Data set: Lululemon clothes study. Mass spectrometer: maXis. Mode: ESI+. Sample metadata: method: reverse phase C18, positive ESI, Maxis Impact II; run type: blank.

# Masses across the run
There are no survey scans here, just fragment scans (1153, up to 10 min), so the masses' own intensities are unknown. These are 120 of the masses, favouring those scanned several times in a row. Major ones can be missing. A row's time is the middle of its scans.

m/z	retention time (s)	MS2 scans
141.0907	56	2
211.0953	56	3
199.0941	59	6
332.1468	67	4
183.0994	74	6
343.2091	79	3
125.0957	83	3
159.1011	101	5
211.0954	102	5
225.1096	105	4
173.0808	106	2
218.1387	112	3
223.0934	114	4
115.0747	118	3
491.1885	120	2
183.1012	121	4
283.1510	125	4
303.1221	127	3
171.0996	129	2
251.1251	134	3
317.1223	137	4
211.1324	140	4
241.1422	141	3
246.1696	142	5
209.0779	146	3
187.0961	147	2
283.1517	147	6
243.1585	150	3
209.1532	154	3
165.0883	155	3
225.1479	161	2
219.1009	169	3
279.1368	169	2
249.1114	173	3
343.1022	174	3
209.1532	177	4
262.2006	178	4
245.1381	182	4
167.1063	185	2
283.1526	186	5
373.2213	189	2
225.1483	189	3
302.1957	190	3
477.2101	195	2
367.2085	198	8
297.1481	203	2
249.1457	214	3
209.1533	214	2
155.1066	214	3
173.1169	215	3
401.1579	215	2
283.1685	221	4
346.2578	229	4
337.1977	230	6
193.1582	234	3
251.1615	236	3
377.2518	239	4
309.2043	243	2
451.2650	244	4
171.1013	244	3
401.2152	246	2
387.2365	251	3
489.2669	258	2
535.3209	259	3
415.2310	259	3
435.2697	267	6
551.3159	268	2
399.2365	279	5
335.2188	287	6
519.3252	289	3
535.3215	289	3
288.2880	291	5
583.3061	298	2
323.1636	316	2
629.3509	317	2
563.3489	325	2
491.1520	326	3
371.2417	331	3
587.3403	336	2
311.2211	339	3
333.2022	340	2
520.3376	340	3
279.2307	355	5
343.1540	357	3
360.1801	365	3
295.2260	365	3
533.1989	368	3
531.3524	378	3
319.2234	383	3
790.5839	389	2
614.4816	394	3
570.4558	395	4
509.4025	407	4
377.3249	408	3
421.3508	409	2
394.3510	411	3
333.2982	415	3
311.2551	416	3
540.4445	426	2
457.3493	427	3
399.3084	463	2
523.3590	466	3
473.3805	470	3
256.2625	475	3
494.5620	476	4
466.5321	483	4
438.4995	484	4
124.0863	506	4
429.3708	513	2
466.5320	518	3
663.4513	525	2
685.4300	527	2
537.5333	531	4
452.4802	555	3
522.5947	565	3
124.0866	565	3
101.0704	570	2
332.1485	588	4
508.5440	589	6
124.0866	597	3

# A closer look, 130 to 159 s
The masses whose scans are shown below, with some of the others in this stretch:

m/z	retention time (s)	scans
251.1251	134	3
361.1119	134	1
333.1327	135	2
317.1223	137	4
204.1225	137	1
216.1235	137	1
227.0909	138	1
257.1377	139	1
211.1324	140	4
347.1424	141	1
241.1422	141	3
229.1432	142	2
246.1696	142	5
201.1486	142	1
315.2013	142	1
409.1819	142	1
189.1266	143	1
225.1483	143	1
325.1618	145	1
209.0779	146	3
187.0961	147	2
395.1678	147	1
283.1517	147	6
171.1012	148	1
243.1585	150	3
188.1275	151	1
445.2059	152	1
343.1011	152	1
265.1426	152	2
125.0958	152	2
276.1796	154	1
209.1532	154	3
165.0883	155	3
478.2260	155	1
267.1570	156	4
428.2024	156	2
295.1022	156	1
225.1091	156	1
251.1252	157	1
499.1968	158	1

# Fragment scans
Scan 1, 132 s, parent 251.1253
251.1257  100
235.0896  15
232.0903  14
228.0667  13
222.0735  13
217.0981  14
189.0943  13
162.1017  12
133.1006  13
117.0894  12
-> Tentative composition C12H20NaO4+. This scan alone may not settle the call.

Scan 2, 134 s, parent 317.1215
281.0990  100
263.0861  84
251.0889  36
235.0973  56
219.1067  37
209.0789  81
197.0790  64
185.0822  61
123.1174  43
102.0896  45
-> Tentative composition C14H21O8+. This scan alone may not settle the call.
Peak formulas, by exact mass: m/z 281.0990 C14H17O6+; m/z 251.0889 C13H15O5+; m/z 235.0973 C13H15O4+; m/z 209.0789 C11H13O4+; m/z 197.0790 C10H13O4+; m/z 185.0822 C9H13O4+; m/z 123.1174 C9H15+

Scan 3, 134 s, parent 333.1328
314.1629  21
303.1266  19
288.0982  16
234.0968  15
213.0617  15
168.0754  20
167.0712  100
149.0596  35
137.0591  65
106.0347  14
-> Tentative composition C18H21O6+. Some main peaks are unassigned, so the spectrum may be mixed.

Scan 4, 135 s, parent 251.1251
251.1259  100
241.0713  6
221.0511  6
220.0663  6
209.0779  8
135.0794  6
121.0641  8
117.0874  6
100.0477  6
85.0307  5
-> Tentative composition C12H20NaO4+. This scan alone may not settle the call.

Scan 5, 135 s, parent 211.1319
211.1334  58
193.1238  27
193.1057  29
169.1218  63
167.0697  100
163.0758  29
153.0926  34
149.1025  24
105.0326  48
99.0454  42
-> Tentative composition C12H19O3+.
Peak formulas, by exact mass: m/z 211.1334 C12H19O3+ (precursor); m/z 193.1238 C12H17O2+; m/z 169.1218 C10H17O2+; m/z 167.0697 C9H11O3+; m/z 163.0758 C10H11O2+; m/z 153.0926 C9H13O2+; m/z 105.0326 C7H5O+; m/z 99.0454 C5H7O2+

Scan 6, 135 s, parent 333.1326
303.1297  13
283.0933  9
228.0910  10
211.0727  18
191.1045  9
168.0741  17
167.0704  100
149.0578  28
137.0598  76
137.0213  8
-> Tentative composition C18H21O6+.
Peak formulas, by exact mass: m/z 283.0933 C17H15O4+; m/z 191.1045 C12H15O2+; m/z 167.0704 C9H11O3+; m/z 137.0598 C8H9O2+

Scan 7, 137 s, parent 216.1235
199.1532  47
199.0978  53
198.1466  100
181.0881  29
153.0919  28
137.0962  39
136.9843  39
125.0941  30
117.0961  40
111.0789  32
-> Tentative composition C10H18NO4+.

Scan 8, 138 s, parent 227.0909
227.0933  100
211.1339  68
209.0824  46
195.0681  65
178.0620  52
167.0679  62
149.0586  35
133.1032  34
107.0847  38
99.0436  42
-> Tentative composition C11H15O5+. This scan alone may not settle the call. Some main peaks are unassigned, so the spectrum may be mixed.

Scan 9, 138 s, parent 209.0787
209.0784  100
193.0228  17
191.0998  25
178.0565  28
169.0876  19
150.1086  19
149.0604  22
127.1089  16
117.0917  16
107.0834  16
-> Tentative composition C11H13O4+. This scan alone may not settle the call.

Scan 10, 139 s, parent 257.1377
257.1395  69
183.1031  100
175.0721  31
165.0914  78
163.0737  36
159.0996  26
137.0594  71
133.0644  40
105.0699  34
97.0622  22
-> Tentative composition C13H21O5+.

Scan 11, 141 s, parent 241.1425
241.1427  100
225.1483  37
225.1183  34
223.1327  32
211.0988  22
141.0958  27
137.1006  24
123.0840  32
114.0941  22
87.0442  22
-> Tentative composition C13H21O4+.

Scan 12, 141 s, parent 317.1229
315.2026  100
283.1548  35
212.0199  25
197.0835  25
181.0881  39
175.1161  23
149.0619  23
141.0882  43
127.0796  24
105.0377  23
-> Tentative composition C14H21O8+. This scan alone may not settle the call. Some main peaks are unassigned, so the spectrum may be mixed.

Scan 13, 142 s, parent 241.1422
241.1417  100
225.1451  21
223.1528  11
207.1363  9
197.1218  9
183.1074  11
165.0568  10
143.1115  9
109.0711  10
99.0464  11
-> Tentative composition C13H21O4+. This scan alone may not settle the call.

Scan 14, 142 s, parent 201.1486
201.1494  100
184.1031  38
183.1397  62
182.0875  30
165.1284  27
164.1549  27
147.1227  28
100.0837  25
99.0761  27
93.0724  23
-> Tentative composition C11H21O3+. Some main peaks are unassigned, so the spectrum may be mixed.

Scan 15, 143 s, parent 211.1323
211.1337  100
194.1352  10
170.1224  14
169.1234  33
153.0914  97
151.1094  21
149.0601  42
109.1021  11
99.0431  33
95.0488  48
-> Tentative composition C12H19O3+.
Peak formulas, by exact mass: m/z 211.1337 C12H19O3+ (precursor); m/z 169.1234 C10H17O2+; m/z 153.0914 C9H13O2+; m/z 149.0601 C9H9O2+; m/z 109.1021 C8H13+; m/z 99.0431 C5H7O2+; m/z 95.0488 C6H7O+

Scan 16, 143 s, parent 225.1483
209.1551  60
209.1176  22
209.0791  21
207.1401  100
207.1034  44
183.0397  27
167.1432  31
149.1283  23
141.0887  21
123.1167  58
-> Ion formula C13H21O3+; adduct and structure open. Some main peaks are unassigned, so the spectrum may be mixed.

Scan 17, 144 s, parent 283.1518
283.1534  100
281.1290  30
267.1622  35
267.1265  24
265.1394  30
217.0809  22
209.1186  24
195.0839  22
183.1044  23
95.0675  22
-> Tentative composition C15H23O5+. This scan alone may not settle the call. Some main peaks are unassigned, so the spectrum may be mixed.

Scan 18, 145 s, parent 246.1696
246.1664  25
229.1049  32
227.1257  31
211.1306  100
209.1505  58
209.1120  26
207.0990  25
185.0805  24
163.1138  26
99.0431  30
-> Ion formula C12H24NO4+; adduct and structure open. This scan alone may not settle the call. Some main peaks are unassigned, so the spectrum may be mixed.

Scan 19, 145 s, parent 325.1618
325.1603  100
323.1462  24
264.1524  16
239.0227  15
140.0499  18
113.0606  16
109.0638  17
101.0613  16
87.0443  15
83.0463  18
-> Small ions: 101.0613 C5H9O2+, 87.0443 C4H7O2+.

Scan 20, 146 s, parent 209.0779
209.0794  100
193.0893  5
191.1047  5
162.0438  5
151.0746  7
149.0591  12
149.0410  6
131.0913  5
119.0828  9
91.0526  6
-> Tentative composition C9H14NaO4+.

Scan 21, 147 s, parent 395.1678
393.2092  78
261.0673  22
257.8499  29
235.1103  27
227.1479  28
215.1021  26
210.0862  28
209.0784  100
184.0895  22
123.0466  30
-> Neutral losses: C6H12O6 to 215.1021.

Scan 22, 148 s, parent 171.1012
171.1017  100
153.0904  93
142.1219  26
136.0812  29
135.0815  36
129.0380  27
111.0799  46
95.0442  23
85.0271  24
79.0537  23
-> Ion C9H15O3+, likely [M+H]+ of C9H14O3; structure open.

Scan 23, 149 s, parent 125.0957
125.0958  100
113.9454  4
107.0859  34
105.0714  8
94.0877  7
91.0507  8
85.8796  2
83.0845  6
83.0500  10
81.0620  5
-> Ion formula C8H13O+; adduct and structure open.
Peak formulas, by exact mass: m/z 125.0958 C8H13O+ (precursor); m/z 107.0859 C8H11+; m/z 83.0845 C6H11+; m/z 83.0500 C5H7O+

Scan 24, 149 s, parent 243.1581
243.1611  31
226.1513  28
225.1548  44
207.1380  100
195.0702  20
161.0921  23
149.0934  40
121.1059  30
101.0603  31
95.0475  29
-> Tentative composition C13H23O4+. Some main peaks are unassigned, so the spectrum may be mixed.

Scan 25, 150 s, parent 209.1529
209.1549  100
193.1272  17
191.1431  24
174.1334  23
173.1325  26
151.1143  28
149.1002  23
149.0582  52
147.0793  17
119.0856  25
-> Tentative composition C13H21O2+. Some main peaks are unassigned, so the spectrum may be mixed.

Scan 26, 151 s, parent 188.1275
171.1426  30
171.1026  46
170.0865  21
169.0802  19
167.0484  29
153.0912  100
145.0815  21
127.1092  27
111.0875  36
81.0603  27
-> Comes out with scan 22, and the two masses fit one molecule, C9H14O3, as [M+H]+ there and [M+NH4]+ here. The ion is then C9H18NO3+.

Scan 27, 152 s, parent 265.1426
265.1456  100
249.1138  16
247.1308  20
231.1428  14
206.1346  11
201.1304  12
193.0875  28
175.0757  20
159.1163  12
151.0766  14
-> Ion formula C15H21O4+; adduct and structure open.

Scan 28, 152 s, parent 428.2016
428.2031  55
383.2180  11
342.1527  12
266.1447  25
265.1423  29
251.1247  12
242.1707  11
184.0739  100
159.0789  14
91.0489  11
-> A weak lead: LPC 9:1;O2, C17H34NO9P, [M+H]+. This scan alone may not settle the call.
Peak formulas, by exact mass: m/z 428.2031 C17H35NO9P+ (precursor); m/z 265.1423 C15H21O4+; m/z 159.0789 C11H11O+

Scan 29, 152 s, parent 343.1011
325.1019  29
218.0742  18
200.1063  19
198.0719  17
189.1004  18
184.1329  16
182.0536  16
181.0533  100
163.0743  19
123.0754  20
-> Tentative composition C15H19O9+. This spectrum alone may not be enough to confirm it. Some main peaks are unassigned, so the spectrum may be mixed.

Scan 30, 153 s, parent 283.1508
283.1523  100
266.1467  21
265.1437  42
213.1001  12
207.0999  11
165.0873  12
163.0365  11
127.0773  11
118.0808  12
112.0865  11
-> Tentative composition C15H23O5+. This scan alone may not settle the call.

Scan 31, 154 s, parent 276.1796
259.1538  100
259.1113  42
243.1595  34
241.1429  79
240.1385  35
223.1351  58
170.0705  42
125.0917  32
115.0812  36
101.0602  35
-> Tentative composition C13H26NO5+. Some main peaks are unassigned, so the spectrum may be mixed.

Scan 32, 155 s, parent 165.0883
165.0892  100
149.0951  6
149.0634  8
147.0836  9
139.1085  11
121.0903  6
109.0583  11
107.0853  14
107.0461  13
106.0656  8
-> Tentative composition C8H14NaO2+.

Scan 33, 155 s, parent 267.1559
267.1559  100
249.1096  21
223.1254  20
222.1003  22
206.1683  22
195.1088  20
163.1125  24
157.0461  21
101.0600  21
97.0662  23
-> Tentative composition C15H23O4+. This scan alone may not settle the call.

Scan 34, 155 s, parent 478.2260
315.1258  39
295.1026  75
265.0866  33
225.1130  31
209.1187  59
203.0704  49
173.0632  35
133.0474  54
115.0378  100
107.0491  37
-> Tentative composition C21H36NO11+.
Peak formulas, by exact mass: m/z 295.1026 C11H19O9+; m/z 225.1130 C12H17O4+; m/z 209.1187 C12H17O3+; m/z 203.0704 C12H11O3+; m/z 115.0378 C5H7O3+; m/z 107.0491 C7H7O+

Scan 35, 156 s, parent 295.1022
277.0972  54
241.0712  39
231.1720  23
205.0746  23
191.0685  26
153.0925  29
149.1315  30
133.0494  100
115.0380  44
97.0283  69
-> Tentative composition C11H19O9+. Some main peaks are unassigned, so the spectrum may be mixed.

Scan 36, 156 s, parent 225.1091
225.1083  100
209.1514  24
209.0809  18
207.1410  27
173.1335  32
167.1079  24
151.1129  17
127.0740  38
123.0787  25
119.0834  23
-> No confident match or formula.

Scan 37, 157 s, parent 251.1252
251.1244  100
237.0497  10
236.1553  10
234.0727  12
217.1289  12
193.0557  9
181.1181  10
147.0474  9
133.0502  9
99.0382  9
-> Tentative composition C12H20NaO4+. This ion alone may not settle the call.

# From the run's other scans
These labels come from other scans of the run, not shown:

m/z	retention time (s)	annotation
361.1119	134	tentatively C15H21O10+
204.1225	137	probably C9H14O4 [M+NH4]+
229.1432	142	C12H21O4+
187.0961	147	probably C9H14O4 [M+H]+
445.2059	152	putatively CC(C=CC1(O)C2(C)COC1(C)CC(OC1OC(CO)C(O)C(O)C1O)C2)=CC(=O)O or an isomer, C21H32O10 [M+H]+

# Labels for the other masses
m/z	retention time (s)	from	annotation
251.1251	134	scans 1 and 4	tentatively C12H20NaO4+
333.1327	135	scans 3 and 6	tentatively C18H21O6+ (the spectrum may be mixed)
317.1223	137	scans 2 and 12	tentatively C14H21O8+
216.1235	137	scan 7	tentatively C10H18NO4+
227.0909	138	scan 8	tentatively C11H15O5+ (the spectrum may be mixed)
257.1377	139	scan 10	tentatively C13H21O5+
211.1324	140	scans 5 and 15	tentatively C12H19O3+
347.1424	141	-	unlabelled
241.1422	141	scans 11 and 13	tentatively C13H21O4+
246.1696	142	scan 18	probably C12H24NO4+ (the spectrum may be mixed)
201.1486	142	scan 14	tentatively C11H21O3+ (the spectrum may be mixed)
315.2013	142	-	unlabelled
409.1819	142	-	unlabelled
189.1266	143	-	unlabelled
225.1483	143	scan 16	probably C13H21O3+ (the spectrum may be mixed)
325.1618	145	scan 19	unlabelled
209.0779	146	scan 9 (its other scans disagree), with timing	tentatively C11H13O4+, though it may just be [M+Na]+ of the molecule that gives 187.0961 (C9H14O4)
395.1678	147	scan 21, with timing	probably [2M+Na]+ of the molecule that gives 187.0961 (C9H14O4)
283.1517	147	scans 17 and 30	tentatively C15H23O5+ (the spectrum may be mixed)
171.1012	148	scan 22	probably C9H14O3 [M+H]+
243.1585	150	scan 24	tentatively C13H23O4+ (the spectrum may be mixed)
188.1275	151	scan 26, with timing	probably [M+NH4]+ of the molecule that gives 171.1012 (C9H14O3)
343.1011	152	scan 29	tentatively C15H19O9+ (the spectrum may be mixed)
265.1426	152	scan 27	probably C15H21O4+
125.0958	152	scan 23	C8H13O+
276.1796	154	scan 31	tentatively C13H26NO5+ (the spectrum may be mixed)
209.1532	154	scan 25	tentatively C13H21O2+ (the spectrum may be mixed)
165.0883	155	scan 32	tentatively C8H14NaO2+
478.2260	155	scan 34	tentatively C21H36NO11+
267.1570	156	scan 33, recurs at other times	tentatively C15H23O4+ (perhaps background, or a peak's tail)
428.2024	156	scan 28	tentatively LPC 9:1;O2, C17H34NO9P [M+H]+
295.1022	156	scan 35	tentatively C11H19O9+ (the spectrum may be mixed)
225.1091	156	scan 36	unlabelled
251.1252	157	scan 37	tentatively C12H20NaO4+
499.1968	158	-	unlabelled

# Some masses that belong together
- At 147 s, 2 masses probably come from one molecule, C9H14O4: 187.0961 [M+H]+ and 395.1678 [2M+Na]+.
- At 148 s, 2 masses probably come from one molecule, C9H14O3: 171.1012 [M+H]+ and 188.1275 [M+NH4]+.